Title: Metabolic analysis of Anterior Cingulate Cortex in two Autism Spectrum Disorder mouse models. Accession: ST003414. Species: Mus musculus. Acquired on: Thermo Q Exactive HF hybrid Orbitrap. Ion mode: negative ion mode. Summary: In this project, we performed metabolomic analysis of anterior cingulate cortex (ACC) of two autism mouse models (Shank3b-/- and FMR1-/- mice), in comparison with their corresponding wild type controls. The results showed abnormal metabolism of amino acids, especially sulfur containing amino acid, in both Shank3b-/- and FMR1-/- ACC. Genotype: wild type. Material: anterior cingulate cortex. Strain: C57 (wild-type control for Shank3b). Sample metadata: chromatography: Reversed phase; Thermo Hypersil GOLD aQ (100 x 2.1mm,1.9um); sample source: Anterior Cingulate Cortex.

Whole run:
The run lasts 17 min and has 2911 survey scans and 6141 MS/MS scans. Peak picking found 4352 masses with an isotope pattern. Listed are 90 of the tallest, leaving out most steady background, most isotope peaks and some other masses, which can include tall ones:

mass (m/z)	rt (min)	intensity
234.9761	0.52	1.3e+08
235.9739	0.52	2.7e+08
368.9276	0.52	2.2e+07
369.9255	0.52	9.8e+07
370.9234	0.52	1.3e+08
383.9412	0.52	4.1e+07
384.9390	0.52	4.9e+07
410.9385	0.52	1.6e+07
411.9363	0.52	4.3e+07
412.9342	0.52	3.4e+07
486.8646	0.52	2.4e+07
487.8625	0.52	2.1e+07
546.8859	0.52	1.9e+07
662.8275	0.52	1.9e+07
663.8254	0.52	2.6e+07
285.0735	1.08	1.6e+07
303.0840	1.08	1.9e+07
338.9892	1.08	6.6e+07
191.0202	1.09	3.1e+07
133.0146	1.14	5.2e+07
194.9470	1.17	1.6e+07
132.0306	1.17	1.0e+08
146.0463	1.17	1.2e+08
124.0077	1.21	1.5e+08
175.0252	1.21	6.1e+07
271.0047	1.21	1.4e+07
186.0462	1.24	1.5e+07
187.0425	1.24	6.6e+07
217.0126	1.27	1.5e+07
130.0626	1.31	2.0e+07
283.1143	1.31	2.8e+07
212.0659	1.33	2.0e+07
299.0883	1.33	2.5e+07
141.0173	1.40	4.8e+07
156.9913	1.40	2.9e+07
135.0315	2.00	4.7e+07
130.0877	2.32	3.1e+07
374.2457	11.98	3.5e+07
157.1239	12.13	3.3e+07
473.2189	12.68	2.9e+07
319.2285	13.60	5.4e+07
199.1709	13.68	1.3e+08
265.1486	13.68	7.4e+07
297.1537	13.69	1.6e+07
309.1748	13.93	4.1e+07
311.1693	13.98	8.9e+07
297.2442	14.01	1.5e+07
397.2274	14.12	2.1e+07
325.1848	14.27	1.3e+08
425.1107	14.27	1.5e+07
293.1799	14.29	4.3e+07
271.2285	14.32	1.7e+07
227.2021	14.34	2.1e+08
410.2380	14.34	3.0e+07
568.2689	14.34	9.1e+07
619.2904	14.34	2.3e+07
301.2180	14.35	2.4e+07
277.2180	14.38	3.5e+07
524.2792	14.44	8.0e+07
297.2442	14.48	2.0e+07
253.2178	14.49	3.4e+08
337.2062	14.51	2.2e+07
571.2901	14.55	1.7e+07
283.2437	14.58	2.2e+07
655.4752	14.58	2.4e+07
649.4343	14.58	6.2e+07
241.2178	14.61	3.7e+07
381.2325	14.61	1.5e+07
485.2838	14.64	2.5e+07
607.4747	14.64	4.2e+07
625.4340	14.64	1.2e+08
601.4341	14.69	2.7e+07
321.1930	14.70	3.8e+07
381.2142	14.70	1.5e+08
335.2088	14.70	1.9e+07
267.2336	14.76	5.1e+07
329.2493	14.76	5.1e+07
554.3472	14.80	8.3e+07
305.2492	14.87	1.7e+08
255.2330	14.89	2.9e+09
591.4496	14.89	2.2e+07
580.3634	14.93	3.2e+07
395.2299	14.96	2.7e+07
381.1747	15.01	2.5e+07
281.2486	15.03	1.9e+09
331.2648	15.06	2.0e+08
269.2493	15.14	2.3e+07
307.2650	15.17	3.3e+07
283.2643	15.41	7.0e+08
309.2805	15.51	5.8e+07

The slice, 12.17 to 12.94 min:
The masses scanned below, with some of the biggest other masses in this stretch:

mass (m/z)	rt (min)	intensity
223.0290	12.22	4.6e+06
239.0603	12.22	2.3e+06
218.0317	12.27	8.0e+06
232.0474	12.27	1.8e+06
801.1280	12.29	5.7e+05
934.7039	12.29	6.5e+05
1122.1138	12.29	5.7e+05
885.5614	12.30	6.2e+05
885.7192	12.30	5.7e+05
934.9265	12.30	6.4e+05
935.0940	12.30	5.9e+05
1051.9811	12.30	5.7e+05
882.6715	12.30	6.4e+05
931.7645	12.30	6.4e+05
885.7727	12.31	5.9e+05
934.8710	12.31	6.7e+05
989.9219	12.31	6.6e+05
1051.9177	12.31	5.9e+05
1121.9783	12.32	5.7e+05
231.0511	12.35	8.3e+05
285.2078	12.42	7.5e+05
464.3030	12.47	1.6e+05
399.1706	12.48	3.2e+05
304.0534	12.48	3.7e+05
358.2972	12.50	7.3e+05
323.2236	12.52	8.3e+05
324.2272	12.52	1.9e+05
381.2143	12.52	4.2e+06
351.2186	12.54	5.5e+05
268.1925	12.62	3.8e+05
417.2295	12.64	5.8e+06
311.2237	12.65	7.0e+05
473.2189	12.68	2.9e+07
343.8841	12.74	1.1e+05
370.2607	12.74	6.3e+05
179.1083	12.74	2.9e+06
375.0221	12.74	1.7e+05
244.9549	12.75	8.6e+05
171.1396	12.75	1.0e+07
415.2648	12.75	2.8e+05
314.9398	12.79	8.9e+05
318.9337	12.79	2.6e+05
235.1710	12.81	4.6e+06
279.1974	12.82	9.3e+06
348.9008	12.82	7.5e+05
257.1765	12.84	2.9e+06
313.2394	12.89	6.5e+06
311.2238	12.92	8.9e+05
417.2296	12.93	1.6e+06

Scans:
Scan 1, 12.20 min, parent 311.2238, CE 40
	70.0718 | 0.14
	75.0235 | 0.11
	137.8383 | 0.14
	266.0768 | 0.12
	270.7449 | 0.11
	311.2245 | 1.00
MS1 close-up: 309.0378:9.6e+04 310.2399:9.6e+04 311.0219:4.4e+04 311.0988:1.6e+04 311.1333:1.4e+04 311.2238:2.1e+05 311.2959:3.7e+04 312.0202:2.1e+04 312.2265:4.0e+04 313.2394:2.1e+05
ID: The ion is C18H31O4-.

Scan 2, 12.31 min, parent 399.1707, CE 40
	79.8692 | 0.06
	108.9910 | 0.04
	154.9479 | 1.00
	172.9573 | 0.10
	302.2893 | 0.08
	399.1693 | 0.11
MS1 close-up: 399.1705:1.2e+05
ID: Best ion formula, uncertain: C23H22F3N2O-. Another ion of the same compound would help confirm this. Much of the strong signal is not assigned to this ion.

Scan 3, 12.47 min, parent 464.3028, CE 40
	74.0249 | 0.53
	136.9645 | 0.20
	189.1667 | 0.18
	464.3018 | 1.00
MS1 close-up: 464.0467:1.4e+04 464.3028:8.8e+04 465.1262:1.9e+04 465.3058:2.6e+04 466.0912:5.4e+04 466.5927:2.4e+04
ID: Ion C26H42NO6-, likely [M-H]- of C26H43NO6; structure open. Likely class: Steroids and steroid derivatives.
Assigned peaks:
  74.0249 = C2H4NO2-
  464.3018 = C26H42NO6- (precursor)
Ranked candidates for C26H43NO6 [M-H]-:
  CC(CCC(=O)NCC(=O)O)C1CCC2C3C(O)CC4CC(O)CCC4(C)C3CC(C)C12O, p=23%
  CC(CCC(=O)NCC(=O)O)C1CCC2C3CC(O)C4C(O)CCCC4(C)C3CC(O)C12C, p=8%
  CC(CCC(=O)NCC(=O)O)C1CCC2C3CC(O)C4CC(O)CCC4(C)C3CC(O)C12C, p=8%
  glycohyocholic acid, CC(CCC(=O)NCC(=O)O)C1CCC2C3C(O)C(O)C4CC(O)CCC4(C)C3CCC12C, p=7%
  CC(CCC(=O)NCC(=O)O)C1CCC2C3(O)CCC4CC(O)CCC4(C)C3CC(O)C12C, p=4%
  none of these, p=50%

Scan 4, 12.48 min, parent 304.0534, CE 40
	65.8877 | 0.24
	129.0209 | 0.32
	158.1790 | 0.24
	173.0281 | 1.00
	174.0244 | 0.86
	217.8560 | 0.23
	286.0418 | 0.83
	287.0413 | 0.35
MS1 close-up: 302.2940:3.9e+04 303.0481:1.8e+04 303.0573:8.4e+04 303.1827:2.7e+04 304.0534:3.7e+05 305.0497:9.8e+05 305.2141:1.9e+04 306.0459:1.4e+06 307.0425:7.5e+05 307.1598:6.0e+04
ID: Formula candidates: C10H15N3O4PS-, score 0.09. Mass differences fit H2O to 286.0418.

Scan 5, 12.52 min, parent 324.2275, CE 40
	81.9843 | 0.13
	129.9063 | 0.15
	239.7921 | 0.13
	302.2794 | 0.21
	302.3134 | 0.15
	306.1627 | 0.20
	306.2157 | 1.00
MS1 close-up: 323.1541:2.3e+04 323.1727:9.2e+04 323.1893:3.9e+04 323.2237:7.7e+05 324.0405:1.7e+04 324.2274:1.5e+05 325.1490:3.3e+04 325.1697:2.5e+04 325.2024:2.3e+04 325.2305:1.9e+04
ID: Best ion formula, uncertain: C19H31O4-. What was isolated is the M+1 isotope of that ion.

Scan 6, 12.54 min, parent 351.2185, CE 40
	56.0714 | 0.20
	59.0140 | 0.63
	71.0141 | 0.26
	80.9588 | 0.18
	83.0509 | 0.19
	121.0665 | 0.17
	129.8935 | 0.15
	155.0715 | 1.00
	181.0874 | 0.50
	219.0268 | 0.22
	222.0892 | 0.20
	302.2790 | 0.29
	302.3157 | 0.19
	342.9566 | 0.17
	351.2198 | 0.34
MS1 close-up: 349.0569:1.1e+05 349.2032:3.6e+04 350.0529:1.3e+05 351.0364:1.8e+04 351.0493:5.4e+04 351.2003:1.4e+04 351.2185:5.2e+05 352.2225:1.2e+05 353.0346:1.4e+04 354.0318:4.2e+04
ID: The ion is C20H31O5-.
Assigned peaks:
  59.0140 = C2H3O2-
  71.0141 = C3H3O2-
  83.0509 = C5H7O-
  121.0665 = C8H9O-
  155.0715 = C8H11O3-
  181.0874 = C10H13O3-
  351.2198 = C20H31O5- (precursor)

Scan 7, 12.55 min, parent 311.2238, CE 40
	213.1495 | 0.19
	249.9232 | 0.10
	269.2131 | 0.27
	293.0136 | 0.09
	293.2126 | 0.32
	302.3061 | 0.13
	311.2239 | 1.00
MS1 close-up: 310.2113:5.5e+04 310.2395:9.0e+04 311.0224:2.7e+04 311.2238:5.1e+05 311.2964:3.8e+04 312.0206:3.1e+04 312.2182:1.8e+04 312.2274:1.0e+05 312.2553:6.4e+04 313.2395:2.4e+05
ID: Ion C18H31O4-, likely [M-H]- of C18H32O4; structure open.
Assigned peaks:
  213.1495 = C12H21O3-
  269.2131 = C16H29O3-
  293.2126 = C18H29O3-
  311.2239 = C18H31O4- (precursor)

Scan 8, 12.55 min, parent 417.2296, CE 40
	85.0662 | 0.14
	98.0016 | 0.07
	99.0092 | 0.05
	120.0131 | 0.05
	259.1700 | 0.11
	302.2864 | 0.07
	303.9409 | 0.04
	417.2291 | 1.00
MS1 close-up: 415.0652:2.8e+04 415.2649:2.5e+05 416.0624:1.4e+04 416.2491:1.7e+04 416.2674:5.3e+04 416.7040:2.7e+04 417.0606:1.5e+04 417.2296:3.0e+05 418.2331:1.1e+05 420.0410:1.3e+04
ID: Best ion formula, uncertain: C24H33O6-.

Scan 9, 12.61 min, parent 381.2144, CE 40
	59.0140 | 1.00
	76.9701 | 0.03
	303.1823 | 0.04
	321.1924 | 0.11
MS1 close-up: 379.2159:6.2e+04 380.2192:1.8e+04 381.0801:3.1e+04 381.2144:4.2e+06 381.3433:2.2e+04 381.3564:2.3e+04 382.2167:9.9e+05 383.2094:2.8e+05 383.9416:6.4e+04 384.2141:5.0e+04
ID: Formula only (level 4): ion C17H33O9-; adduct uncertain.
Assigned peaks:
  59.0140 = C2H3O2-
  321.1924 = C15H29O7-

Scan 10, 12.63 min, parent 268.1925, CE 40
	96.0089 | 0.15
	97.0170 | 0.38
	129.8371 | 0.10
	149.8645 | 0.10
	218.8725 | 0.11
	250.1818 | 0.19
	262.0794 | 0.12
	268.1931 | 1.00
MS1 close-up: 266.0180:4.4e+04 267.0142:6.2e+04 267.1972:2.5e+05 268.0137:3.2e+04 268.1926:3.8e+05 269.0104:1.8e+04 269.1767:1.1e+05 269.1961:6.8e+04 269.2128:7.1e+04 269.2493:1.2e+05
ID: The ion is C15H26NO3-.
Assigned peaks:
  96.0089 = C4H2NO2-
  97.0170 = C4H3NO2-•
  250.1818 = C15H24NO2-
  268.1931 = C15H26NO3- (precursor)

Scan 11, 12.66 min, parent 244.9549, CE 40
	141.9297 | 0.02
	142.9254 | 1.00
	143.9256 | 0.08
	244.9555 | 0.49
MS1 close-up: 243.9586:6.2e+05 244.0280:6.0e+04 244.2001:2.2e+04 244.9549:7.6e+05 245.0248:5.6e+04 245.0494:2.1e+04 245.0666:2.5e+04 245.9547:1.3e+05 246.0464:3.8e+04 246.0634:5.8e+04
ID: Ion C5H5BrF3N2O-; neutral C5H6BrF3N2O, RDBE 2; structure open.
Assigned peaks:
  142.9254 = C3BrN2-
  244.9555 = C5H5BrF3N2O- (precursor)

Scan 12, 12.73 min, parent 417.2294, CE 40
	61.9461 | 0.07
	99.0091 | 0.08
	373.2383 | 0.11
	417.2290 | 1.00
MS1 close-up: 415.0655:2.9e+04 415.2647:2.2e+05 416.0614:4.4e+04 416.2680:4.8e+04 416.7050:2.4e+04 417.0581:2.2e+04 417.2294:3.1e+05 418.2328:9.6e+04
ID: The ion is C24H33O6-.
Assigned peaks:
  99.0091 = C4H3O3-
  373.2383 = C23H33O4-
  417.2290 = C24H33O6- (precursor)

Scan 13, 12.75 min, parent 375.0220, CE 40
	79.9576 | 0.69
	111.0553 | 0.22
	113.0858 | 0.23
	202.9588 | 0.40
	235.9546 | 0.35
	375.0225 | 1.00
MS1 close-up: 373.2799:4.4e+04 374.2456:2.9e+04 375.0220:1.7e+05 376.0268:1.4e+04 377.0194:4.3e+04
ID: Best ion formula, uncertain: C17H12ClN2O4S-.
Assigned peaks:
  202.9588 = C7H4ClO3S-
  375.0225 = C17H12ClN2O4S- (precursor)
Ranked candidates for C17H13ClN2O4S [M-H]-:
  Cc1cc(N=Nc2c(O)ccc3ccccc23)c(S(=O)(=O)O)cc1Cl, p=38%
  none of these, p=62%

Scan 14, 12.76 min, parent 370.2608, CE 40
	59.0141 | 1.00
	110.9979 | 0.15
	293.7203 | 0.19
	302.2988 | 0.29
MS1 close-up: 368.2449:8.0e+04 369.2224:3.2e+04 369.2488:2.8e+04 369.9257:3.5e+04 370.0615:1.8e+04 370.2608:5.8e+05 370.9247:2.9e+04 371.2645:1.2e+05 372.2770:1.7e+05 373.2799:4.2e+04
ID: The ion is C20H36NO5-.
Assigned peaks:
  59.0141 = C2H3O2-

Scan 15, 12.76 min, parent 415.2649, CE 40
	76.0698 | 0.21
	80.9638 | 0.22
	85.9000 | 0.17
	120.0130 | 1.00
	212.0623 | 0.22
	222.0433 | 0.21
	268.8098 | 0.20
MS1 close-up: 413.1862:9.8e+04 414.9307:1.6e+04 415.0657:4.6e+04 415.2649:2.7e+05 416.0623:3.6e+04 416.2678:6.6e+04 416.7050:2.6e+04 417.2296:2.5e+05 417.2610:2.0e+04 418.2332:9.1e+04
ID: Formula candidates: C21H39N2O4S-, score 0.10.

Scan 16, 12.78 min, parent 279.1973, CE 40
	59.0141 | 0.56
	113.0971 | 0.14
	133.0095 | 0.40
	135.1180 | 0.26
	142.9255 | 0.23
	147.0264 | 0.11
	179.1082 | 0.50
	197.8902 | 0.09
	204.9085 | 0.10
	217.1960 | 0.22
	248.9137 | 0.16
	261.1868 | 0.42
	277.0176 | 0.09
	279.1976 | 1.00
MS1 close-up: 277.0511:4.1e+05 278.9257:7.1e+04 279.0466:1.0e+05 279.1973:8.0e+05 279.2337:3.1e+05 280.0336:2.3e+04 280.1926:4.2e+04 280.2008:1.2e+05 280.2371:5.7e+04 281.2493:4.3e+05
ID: [M-H]- of C17H28O3. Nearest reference: FA 17:3;O; the fit is partial. (fatty acid).
Assigned peaks:
  59.0141 = C2H3O2-
  113.0971 = C7H13O-
  135.1180 = C10H15-
  179.1082 = C11H15O2-
  217.1960 = C16H25-
  261.1868 = C17H25O2-
  279.1976 = C17H27O3- (precursor)

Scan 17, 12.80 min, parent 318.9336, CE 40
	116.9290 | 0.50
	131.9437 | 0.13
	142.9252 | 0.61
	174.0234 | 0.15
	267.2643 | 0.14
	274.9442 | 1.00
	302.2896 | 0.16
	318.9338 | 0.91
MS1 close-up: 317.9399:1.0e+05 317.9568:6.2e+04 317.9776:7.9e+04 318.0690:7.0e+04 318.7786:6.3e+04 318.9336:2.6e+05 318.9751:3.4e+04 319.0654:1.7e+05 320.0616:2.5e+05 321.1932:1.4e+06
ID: Reads as inorganic or metal-containing ion. The spectrum may be mixed.

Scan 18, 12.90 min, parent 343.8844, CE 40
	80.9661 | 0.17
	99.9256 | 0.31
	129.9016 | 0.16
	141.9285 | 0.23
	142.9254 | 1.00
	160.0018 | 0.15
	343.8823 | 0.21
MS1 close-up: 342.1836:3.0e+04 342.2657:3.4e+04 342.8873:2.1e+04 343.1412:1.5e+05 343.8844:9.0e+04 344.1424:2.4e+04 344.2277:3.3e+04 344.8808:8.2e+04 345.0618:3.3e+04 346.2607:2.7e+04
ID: Reads as inorganic or metal-containing ion. The spectrum may be mixed.

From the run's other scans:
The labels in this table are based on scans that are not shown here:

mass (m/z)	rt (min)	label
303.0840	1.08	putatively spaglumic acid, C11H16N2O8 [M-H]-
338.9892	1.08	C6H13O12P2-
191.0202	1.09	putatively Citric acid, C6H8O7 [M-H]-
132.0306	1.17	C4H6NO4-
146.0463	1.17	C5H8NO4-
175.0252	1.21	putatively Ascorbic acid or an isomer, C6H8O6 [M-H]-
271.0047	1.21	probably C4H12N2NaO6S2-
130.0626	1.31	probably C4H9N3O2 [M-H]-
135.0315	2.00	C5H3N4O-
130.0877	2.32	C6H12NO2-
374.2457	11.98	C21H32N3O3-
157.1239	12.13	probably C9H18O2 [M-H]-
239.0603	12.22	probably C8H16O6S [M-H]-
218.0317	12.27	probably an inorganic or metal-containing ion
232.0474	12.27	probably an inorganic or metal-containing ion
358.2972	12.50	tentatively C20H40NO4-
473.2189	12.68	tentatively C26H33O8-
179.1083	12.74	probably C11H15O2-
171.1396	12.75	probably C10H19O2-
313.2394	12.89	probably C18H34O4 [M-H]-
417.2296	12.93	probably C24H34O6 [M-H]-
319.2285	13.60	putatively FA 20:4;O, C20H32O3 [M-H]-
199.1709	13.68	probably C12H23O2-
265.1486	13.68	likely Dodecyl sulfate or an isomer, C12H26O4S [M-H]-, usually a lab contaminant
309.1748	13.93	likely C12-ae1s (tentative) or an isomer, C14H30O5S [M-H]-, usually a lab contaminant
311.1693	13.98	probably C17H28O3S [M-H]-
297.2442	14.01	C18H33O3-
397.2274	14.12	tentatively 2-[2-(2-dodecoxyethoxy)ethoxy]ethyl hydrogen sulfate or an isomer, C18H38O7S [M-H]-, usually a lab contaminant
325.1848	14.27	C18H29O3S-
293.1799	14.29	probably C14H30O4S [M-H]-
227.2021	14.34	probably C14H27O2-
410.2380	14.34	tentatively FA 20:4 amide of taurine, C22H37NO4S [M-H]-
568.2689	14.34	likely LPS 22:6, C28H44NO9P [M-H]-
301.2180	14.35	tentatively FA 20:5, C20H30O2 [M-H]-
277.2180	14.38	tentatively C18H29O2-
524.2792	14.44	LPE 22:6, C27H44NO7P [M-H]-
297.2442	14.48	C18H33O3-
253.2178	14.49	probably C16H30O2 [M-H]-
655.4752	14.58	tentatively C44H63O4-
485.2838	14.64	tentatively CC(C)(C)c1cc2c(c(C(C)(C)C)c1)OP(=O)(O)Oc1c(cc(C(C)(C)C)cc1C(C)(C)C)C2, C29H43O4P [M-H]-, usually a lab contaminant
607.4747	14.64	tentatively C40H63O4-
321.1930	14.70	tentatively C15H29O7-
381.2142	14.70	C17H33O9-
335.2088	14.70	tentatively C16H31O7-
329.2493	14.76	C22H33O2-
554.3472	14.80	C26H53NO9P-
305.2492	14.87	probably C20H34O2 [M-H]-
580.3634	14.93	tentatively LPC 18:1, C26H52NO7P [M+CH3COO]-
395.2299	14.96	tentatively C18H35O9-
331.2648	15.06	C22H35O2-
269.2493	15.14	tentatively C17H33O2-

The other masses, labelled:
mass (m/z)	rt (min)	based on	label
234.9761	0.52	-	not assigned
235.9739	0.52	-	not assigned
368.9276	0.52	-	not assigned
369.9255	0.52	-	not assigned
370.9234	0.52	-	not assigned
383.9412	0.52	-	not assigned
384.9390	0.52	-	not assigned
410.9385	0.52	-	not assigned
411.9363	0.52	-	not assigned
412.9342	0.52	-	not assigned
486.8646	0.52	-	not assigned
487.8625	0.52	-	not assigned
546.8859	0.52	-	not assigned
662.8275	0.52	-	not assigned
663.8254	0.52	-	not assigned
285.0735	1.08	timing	probably [M-H-H2O]- of the molecule that gives 303.0840 (putatively spaglumic acid)
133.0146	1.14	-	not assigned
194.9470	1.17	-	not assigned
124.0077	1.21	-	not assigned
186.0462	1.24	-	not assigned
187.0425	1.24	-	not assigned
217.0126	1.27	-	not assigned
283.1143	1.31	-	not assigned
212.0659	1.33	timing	probably [M-H+CH3COONa]- of the molecule that gives 130.0626 (C4H9N3O2)
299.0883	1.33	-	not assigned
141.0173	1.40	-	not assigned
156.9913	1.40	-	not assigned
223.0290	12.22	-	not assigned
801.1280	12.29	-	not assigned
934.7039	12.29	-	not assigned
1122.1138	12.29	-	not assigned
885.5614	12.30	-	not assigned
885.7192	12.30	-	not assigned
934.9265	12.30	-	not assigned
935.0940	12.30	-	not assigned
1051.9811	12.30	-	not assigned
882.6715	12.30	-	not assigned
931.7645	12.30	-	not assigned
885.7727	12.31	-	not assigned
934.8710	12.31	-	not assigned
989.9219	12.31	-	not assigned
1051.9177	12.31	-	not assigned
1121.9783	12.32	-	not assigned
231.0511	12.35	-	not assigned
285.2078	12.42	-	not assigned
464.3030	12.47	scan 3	probably C26H43NO6 [M-H]-
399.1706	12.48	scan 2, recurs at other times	tentatively C23H22F3N2O- (the spectrum may be mixed) (perhaps background, or a peak's tail)
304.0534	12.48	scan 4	not assigned
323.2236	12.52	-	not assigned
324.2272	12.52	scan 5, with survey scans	probably an isotope peak of 323.2236
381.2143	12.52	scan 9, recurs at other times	C17H33O9- (perhaps background, or a peak's tail)
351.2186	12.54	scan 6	C20H31O5-
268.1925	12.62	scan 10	C15H26NO3-
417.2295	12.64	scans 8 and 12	tentatively C24H33O6-
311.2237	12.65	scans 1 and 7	probably C18H32O4 [M-H]-
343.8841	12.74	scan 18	probably an inorganic or metal-containing ion
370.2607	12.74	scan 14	C20H36NO5-
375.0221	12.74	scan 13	tentatively C17H12ClN2O4S-
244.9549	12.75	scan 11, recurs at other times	C5H5BrF3N2O- (perhaps background, or a peak's tail)
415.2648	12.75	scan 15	not assigned
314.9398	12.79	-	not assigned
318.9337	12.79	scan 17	probably an inorganic or metal-containing ion
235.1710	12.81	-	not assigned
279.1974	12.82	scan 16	tentatively FA 17:3;O or an isomer, C17H28O3 [M-H]-
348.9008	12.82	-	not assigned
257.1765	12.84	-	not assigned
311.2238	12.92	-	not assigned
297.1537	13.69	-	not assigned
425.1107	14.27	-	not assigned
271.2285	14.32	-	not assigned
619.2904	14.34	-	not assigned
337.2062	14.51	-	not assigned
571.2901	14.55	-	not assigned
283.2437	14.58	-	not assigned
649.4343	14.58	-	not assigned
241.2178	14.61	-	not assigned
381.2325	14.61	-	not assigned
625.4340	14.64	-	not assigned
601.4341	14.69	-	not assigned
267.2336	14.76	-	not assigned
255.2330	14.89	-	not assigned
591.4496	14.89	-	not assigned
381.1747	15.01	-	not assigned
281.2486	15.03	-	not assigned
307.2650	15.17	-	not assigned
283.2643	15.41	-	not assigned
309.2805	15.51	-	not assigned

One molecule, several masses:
- At 1.08 min, 2 masses probably come from one molecule, putatively spaglumic acid (C11H16N2O8): 303.0840 [M-H]- and 285.0735 [M-H-H2O]-.
- At 1.31 min, 2 masses probably come from one molecule, C4H9N3O2: 130.0626 [M-H]- and 212.0659 [M-H+CH3COONa]-.